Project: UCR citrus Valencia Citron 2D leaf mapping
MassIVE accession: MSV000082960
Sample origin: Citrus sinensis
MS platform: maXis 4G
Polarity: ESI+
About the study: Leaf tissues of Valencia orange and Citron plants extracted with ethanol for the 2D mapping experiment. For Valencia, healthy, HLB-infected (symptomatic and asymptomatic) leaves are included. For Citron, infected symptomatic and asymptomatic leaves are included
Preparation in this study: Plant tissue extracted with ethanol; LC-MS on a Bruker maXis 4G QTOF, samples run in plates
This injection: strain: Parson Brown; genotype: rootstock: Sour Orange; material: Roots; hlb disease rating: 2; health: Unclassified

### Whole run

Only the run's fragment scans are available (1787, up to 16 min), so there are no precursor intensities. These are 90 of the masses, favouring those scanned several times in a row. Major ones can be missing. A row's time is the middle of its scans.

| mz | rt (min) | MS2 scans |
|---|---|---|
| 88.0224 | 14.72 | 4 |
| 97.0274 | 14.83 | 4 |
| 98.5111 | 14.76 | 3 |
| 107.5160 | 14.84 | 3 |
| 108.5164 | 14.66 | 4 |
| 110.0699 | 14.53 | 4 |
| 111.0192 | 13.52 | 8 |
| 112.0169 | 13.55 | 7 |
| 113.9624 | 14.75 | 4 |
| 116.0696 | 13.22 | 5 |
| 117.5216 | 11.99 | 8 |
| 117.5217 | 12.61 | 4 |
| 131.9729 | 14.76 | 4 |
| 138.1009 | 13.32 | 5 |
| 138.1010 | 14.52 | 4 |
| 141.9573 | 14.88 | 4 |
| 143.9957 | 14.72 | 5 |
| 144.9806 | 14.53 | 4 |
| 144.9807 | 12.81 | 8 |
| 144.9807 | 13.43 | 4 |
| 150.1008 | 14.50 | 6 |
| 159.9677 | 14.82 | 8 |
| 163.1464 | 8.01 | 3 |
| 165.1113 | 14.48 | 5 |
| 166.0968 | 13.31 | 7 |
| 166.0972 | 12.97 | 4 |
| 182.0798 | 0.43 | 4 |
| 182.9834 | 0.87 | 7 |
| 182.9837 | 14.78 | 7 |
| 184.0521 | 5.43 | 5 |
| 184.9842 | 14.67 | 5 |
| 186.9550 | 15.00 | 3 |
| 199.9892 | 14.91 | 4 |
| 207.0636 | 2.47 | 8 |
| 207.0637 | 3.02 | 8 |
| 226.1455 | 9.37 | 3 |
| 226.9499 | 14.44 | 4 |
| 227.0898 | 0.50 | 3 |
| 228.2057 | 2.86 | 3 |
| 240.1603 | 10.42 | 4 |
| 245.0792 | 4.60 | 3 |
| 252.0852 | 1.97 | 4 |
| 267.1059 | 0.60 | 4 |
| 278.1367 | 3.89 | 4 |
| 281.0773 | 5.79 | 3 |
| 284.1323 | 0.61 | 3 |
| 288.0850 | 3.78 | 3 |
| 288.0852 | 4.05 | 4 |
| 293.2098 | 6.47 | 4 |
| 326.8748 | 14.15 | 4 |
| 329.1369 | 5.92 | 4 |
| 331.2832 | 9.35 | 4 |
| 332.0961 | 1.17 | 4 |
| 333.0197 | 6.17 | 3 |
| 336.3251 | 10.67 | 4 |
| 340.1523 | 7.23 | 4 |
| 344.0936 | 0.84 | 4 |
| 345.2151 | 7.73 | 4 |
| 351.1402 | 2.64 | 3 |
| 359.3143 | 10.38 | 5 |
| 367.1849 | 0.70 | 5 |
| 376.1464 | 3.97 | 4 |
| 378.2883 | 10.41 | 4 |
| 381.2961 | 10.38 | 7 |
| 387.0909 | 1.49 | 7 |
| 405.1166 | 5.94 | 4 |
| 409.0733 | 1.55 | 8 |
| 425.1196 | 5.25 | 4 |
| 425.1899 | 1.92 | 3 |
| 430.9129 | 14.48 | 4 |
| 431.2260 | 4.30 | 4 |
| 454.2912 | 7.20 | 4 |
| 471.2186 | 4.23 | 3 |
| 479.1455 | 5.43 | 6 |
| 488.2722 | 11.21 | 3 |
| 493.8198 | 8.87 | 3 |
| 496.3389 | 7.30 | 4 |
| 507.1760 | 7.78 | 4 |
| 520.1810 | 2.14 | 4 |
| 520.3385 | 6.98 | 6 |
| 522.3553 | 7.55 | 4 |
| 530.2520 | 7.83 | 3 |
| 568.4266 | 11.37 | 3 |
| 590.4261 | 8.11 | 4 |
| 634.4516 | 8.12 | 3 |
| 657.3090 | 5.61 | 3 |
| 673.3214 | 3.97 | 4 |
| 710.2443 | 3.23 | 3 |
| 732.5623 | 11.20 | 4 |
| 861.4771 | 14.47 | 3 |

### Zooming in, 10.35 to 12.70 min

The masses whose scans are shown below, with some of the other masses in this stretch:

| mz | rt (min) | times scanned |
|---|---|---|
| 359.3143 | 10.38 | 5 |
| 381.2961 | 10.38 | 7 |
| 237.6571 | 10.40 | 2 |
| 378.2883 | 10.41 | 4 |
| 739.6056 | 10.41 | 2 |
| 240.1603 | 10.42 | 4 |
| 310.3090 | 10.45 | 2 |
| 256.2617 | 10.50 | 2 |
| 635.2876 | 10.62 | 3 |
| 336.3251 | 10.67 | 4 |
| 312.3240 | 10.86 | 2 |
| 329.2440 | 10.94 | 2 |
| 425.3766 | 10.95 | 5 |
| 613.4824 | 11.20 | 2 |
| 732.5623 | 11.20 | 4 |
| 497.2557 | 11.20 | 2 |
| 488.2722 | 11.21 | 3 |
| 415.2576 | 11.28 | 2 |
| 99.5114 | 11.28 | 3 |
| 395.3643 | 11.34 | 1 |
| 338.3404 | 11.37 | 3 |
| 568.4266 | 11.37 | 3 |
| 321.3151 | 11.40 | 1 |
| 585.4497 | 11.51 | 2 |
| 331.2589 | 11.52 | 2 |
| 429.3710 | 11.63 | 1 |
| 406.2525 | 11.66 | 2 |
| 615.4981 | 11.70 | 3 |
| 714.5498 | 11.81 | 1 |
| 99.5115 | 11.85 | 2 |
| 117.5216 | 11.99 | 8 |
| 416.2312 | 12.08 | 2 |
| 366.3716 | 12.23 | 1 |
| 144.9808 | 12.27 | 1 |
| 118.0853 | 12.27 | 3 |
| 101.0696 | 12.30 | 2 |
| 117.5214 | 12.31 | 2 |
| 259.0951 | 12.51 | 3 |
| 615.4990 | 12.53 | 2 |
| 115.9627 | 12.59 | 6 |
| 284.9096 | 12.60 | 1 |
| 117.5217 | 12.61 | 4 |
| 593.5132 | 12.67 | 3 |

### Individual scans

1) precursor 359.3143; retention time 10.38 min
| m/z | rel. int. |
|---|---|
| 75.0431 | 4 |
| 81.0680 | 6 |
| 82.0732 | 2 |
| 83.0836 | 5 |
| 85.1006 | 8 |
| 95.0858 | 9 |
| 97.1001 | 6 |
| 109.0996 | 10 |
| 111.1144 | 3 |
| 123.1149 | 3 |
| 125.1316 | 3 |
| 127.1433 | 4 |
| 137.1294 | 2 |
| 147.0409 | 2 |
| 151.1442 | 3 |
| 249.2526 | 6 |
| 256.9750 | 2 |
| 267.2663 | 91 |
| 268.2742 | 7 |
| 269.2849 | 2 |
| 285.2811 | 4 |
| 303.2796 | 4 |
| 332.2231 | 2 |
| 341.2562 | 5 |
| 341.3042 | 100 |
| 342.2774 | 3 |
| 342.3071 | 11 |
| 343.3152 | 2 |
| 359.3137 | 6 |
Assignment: Ion formula C21H43O4+; adduct and structure open.
Fragment ions: m/z 81.0680 C6H9+; m/z 83.0836 C6H11+; m/z 85.1006 C6H13+; m/z 95.0858 C7H11+; m/z 97.1001 C7H13+; m/z 109.0996 C8H13+; m/z 267.2663 C18H35O+ (loss of C3H8O3); m/z 341.3042 C21H41O3+ (loss of H2O); m/z 359.3137 precursor

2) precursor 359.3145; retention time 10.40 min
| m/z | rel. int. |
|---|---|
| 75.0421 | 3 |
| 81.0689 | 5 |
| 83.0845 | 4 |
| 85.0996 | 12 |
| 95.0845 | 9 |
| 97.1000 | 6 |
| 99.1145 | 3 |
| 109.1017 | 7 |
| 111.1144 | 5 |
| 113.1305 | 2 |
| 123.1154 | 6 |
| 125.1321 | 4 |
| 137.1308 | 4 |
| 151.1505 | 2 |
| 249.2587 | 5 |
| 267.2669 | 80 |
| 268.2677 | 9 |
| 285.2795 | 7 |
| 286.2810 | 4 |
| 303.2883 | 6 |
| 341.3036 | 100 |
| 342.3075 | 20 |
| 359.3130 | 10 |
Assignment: Ion formula C21H43O4+; adduct and structure open. Class: Glycerolipids.
Fragment ions: m/z 81.0689 C6H9+; m/z 85.0996 C6H13+; m/z 95.0845 C7H11+; m/z 97.1000 C7H13+; m/z 109.1017 C8H13+; m/z 111.1144 C8H15+; m/z 123.1154 C9H15+; m/z 137.1308 C10H17+; m/z 267.2669 C18H35O+ (loss of C3H8O3); m/z 303.2883 C18H39O3+ (loss of C3H4O); m/z 341.3036 C21H41O3+ (loss of H2O); m/z 359.3130 precursor

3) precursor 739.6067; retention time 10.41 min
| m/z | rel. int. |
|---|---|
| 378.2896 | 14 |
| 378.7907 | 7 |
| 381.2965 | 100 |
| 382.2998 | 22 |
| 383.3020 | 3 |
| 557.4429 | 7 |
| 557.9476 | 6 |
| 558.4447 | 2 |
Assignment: Ion formula C42H84NaO8+; adduct and structure open.

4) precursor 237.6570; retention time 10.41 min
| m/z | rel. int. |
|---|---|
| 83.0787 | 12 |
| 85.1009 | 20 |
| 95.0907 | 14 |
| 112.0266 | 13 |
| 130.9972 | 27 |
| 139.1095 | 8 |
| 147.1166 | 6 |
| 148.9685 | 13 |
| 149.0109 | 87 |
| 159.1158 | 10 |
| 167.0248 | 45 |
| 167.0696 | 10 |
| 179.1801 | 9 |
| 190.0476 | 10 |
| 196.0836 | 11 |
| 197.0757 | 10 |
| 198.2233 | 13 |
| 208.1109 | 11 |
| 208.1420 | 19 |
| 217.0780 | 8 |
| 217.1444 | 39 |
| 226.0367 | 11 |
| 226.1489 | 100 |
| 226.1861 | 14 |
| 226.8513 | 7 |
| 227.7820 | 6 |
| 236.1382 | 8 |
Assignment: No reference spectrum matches. Formula: undetermined.

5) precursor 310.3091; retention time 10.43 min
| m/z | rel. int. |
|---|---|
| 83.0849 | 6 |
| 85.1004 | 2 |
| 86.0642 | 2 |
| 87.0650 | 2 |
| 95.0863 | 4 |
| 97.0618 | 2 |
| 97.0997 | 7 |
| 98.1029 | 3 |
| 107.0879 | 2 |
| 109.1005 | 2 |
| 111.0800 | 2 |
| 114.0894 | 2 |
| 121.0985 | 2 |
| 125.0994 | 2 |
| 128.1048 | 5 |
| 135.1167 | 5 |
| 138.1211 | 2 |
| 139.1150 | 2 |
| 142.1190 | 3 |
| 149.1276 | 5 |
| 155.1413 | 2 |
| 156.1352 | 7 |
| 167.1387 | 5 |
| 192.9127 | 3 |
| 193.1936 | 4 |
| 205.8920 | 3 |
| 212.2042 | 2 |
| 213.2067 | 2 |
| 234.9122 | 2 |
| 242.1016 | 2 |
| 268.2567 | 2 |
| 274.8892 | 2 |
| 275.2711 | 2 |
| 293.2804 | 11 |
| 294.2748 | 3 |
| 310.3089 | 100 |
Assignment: A weak lead: FA 20:1 amide, C20H39NO, [M+H]+.

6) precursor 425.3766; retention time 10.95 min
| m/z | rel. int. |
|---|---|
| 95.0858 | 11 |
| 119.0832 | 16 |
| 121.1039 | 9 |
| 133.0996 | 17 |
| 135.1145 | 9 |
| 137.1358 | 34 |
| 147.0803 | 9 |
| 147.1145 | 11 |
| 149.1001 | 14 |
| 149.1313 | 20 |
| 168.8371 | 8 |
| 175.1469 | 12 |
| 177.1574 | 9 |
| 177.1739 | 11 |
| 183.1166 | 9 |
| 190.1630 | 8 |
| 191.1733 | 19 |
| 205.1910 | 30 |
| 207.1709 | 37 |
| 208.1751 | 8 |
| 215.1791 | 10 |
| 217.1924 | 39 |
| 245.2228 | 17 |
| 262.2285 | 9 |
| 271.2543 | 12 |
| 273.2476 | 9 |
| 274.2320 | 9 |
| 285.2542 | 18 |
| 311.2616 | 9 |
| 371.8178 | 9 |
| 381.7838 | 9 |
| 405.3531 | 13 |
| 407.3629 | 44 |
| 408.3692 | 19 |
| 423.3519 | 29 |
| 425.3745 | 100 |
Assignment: Ion formula C30H49O+; adduct and structure open.
Fragment ions: m/z 95.0858 C7H11+; m/z 119.0832 C9H11+; m/z 133.0996 C10H13+; m/z 135.1145 C10H15+; m/z 147.0803 C10H11O+; m/z 147.1145 C11H15+; m/z 149.1313 C11H17+; m/z 175.1469 C13H19+; m/z 183.1166 C14H15+; m/z 207.1709 C14H23O+; m/z 215.1791 C16H23+; m/z 217.1924 C16H25+; m/z 245.2228 C18H29+; m/z 285.2542 C21H33+; m/z 407.3629 C30H47+ (loss of H2O); m/z 425.3745 precursor

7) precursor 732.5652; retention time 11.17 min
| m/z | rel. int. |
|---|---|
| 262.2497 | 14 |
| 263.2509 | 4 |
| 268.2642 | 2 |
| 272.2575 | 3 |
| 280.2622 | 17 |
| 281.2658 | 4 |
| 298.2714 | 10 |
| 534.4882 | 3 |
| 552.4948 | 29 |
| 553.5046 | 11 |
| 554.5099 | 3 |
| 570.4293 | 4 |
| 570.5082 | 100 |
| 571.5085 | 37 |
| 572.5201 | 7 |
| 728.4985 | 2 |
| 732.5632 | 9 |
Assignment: C40H78NO10+; most likely C40H77NO10 as [M+H]+. No structure assigned. Class: Sphingolipids.
Fragment ions: m/z 262.2497 C18H32N+; m/z 280.2622 C18H34NO+; m/z 298.2714 C18H36NO2+; m/z 552.4948 C34H66NO4+; m/z 570.5082 C34H68NO5+; m/z 571.5085 C38H67O3+; m/z 572.5201 C34H70NO5+; m/z 732.5632 precursor

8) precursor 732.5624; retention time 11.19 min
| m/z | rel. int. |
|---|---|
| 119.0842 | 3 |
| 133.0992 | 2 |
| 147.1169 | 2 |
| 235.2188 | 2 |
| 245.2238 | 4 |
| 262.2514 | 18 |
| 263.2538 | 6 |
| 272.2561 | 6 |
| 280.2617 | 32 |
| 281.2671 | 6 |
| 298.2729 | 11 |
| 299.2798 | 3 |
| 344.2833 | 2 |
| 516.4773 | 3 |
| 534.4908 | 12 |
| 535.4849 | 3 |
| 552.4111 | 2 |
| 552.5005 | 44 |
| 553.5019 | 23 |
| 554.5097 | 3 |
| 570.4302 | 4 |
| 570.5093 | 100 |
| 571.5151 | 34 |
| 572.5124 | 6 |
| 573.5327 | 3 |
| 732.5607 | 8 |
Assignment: C40H78NO10+; most likely C40H77NO10 as [M+H]+. No structure assigned. Class: Sphingolipids.
Fragment ions: m/z 245.2238 C18H29+; m/z 262.2514 C18H32N+; m/z 272.2561 C16H34NO2+; m/z 280.2617 C18H34NO+; m/z 298.2729 C18H36NO2+; m/z 570.4302 C32H60NO7+; m/z 570.5093 C34H68NO5+; m/z 732.5607 precursor

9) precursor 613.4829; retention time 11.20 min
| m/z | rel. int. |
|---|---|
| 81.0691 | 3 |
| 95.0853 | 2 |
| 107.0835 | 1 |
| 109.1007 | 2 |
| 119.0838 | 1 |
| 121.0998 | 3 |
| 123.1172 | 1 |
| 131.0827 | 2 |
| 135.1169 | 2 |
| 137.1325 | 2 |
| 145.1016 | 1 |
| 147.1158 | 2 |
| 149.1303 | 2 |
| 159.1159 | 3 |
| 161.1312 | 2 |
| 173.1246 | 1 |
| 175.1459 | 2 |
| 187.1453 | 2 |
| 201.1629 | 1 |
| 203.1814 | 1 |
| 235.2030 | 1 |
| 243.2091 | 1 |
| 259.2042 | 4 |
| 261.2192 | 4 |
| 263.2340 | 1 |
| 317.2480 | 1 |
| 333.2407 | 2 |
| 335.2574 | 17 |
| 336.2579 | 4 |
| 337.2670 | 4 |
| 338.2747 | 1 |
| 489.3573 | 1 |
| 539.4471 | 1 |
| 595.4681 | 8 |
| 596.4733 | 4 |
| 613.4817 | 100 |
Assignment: C39H65O5+; most likely C39H64O5 as [M+H]+. No structure assigned.
Fragment ions: m/z 81.0691 C6H9+; m/z 95.0853 C7H11+; m/z 107.0835 C8H11+; m/z 109.1007 C8H13+; m/z 119.0838 C9H11+; m/z 121.0998 C9H13+; m/z 123.1172 C9H15+; m/z 135.1169 C10H15+; m/z 137.1325 C10H17+; m/z 147.1158 C11H15+; m/z 149.1303 C11H17+; m/z 159.1159 C12H15+; m/z 161.1312 C12H17+; m/z 175.1459 C13H19+; m/z 187.1453 C14H19+; m/z 201.1629 C15H21+; m/z 235.2030 C16H27O+; m/z 243.2091 C18H27+; m/z 259.2042 C18H27O+; m/z 261.2192 C18H29O+; m/z 263.2340 C18H31O+; m/z 333.2407 C21H33O3+; m/z 335.2574 C21H35O3+; m/z 489.3573 C30H49O5+; m/z 595.4681 C39H63O4+ (loss of H2O); m/z 613.4817 precursor

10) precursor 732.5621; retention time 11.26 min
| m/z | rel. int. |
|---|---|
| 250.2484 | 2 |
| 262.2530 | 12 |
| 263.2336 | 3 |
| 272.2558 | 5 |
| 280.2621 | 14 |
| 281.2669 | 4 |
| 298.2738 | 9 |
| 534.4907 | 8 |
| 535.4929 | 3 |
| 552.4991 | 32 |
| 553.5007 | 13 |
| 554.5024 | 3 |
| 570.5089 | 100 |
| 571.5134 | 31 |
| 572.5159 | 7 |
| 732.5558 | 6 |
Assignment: C40H78NO10+; most likely C40H77NO10 as [M+H]+. No structure assigned.
Fragment ions: m/z 262.2530 C18H32N+; m/z 272.2558 C16H34NO2+; m/z 280.2621 C18H34NO+; m/z 298.2738 C18H36NO2+; m/z 570.5089 C34H68NO5+; m/z 732.5558 precursor

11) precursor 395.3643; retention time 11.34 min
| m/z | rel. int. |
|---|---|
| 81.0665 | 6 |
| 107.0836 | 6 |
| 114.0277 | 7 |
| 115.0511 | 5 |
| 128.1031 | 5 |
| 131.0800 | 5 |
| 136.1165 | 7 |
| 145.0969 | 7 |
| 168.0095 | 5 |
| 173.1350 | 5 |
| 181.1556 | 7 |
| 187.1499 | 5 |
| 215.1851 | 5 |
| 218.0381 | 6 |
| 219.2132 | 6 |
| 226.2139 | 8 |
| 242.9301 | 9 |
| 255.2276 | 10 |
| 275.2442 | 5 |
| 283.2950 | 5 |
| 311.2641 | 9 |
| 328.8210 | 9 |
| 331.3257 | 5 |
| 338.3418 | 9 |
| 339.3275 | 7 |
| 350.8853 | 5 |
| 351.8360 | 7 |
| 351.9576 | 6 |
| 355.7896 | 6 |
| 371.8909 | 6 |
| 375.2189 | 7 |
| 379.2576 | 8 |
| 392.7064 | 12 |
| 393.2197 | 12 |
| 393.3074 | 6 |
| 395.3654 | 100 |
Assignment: Tentative composition C29H47+. This scan alone may not settle the call.

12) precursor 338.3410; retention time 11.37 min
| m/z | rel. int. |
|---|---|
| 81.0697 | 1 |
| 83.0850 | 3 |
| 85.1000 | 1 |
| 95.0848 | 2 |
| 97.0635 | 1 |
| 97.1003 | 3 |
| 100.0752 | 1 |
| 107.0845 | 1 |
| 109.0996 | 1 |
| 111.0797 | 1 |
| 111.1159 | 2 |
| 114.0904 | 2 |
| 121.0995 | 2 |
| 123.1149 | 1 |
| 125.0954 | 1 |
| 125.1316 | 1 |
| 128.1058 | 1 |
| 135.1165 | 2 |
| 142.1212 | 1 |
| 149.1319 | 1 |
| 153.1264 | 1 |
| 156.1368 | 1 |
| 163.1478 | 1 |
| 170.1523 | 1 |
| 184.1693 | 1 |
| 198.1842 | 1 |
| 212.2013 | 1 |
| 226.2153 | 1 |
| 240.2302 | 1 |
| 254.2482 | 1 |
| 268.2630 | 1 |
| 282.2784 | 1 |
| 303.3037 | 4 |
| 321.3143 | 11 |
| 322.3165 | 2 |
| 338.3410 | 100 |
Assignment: C22H43NO, seen as [M+H]+: FA 22:1 amide. The chain is known only by its carbons and double bonds.
Fragment ions: m/z 81.0697 C6H9+; m/z 83.0850 C6H11+; m/z 85.1000 C6H13+; m/z 95.0848 C7H11+; m/z 97.0635 C6H9O+; m/z 97.1003 C7H13+; m/z 100.0752 C5H10NO+; m/z 107.0845 C8H11+; m/z 109.0996 C8H13+; m/z 111.0797 C7H11O+; m/z 111.1159 C8H15+; m/z 114.0904 C6H12NO+; m/z 121.0995 C9H13+; m/z 123.1149 C9H15+; m/z 125.0954 C8H13O+; m/z 125.1316 C9H17+; m/z 128.1058 C7H14NO+; m/z 135.1165 C10H15+; m/z 142.1212 C8H16NO+; m/z 149.1319 C11H17+; m/z 153.1264 C10H17O+; m/z 156.1368 C9H18NO+; m/z 163.1478 C12H19+; m/z 170.1523 C10H20NO+; m/z 184.1693 C11H22NO+; m/z 198.1842 C12H24NO+; m/z 226.2153 C14H28NO+; m/z 240.2302 C15H30NO+ (loss of C7H14); m/z 268.2630 C17H34NO+ (loss of C5H10); m/z 282.2784 C18H36NO+ (loss of C4H8); m/z 303.3037 C22H39+ (loss of H2O + NH3); m/z 321.3143 C22H41O+ (loss of NH3); m/z 338.3410 precursor

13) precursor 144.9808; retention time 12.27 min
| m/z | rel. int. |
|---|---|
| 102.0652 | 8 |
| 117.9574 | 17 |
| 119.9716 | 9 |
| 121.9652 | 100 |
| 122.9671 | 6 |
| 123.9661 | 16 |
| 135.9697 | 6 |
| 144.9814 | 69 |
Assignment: Tentative composition C2H7ClO3P+. This scan alone may not settle the call. Much of the strong signal is not assigned to this ion.

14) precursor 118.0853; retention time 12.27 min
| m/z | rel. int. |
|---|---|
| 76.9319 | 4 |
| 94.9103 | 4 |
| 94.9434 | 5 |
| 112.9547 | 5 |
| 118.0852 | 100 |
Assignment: Tentative composition C5H12NO2+. This scan alone may not settle the call.

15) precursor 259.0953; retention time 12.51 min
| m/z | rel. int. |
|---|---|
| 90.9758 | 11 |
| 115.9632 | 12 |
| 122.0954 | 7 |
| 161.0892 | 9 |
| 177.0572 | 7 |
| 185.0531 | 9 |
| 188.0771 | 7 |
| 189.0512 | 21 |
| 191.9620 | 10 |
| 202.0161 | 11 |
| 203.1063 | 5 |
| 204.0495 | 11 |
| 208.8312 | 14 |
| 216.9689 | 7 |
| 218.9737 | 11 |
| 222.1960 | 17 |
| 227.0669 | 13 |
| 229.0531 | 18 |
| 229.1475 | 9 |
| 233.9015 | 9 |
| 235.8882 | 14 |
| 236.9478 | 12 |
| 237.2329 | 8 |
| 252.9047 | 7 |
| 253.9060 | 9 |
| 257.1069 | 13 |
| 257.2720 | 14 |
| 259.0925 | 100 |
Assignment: Ion formula C15H15O4+; adduct and structure open. This scan alone may not settle the call.

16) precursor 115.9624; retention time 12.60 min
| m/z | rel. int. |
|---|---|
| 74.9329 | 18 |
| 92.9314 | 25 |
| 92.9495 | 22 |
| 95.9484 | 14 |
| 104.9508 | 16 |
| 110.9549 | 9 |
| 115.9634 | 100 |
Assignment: Likely inorganic or metal-containing ion. This scan alone may not settle the call.

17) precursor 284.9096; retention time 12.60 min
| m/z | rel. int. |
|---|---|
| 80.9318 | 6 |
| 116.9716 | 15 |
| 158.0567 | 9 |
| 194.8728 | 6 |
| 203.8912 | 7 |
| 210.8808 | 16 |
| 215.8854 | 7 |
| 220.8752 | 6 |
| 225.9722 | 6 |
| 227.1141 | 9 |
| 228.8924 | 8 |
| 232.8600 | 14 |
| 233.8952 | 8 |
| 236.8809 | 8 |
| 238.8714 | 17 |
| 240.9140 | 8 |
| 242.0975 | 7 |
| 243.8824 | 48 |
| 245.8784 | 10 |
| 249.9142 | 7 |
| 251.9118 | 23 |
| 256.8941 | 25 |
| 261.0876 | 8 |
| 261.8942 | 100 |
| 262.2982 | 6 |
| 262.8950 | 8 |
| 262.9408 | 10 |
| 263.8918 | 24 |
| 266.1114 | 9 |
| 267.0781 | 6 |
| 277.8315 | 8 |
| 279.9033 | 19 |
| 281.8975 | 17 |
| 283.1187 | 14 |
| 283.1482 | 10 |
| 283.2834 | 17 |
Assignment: Likely inorganic or metal-containing ion. This scan alone may not settle the call.

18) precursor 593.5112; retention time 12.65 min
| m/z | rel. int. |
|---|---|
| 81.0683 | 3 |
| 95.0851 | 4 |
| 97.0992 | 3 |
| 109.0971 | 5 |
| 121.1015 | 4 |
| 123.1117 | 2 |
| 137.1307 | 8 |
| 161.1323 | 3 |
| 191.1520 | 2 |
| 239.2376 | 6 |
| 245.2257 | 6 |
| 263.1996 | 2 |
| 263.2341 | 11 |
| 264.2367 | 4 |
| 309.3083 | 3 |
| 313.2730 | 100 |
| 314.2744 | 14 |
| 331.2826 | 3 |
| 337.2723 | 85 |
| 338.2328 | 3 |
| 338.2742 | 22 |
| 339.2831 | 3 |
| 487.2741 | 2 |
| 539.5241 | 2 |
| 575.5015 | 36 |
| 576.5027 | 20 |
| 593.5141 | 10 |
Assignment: Tentative composition C37H69O5+.
Fragment ions: m/z 121.1015 C9H13+; m/z 137.1307 C10H17+; m/z 245.2257 C18H29+; m/z 263.2341 C18H31O+; m/z 313.2730 C19H37O3+; m/z 337.2723 C21H37O3+; m/z 575.5015 C37H67O4+ (loss of H2O); m/z 593.5141 precursor

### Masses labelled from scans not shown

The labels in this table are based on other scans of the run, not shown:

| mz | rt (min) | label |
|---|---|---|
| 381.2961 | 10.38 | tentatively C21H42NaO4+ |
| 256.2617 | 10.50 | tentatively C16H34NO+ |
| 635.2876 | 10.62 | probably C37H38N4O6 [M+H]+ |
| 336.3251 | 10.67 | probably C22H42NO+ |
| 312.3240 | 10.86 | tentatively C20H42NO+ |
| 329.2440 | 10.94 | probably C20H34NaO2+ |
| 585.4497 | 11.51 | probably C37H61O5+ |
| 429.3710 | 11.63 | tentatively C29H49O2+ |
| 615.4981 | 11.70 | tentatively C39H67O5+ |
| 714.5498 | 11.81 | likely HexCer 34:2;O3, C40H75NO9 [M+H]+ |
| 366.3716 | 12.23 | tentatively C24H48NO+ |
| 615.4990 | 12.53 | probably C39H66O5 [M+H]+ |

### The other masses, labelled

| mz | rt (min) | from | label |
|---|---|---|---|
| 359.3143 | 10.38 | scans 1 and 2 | C21H43O4+ |
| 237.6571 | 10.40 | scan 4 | unknown |
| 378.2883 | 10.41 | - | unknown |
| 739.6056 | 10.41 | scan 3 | C42H84NaO8+ |
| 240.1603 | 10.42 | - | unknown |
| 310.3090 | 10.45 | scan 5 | tentatively FA 20:1 amide, C20H39NO [M+H]+ |
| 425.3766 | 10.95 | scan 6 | C30H49O+ |
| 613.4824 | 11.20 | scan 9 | probably C39H64O5 [M+H]+ |
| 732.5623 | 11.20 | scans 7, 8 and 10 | probably C40H77NO10 [M+H]+ |
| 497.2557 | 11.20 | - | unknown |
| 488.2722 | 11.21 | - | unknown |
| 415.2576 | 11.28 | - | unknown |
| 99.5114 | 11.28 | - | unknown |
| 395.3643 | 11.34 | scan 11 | tentatively C29H47+ |
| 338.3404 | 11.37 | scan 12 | putatively FA 22:1 amide, C22H43NO [M+H]+, usually a lab contaminant |
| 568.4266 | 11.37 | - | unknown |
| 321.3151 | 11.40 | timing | probably [M+H-NH3]+ of the molecule that gives 338.3404 (putatively FA 22:1 amide), usually a lab contaminant |
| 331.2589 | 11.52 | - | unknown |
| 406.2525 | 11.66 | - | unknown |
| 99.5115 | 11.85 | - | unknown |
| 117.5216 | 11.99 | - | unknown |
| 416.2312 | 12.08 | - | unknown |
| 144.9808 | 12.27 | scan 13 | tentatively C2H7ClO3P+ (the spectrum may be mixed) |
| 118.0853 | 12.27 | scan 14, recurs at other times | tentatively C5H12NO2+ (perhaps background, or a peak's tail) |
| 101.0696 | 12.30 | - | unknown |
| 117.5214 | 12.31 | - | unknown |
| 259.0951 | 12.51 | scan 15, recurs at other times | probably C15H15O4+ (perhaps background, or a peak's tail) |
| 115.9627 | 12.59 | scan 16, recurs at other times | probably an inorganic or metal-containing ion (perhaps background, or a peak's tail) |
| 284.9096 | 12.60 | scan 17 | probably an inorganic or metal-containing ion |
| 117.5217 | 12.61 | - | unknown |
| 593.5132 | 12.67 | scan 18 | tentatively C37H69O5+ |

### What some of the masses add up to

- At 11.37 min, 2 masses probably come from one molecule, putatively FA 22:1 amide (C22H43NO), usually a lab contaminant: 338.3404 [M+H]+ and 321.3151 [M+H-NH3]+.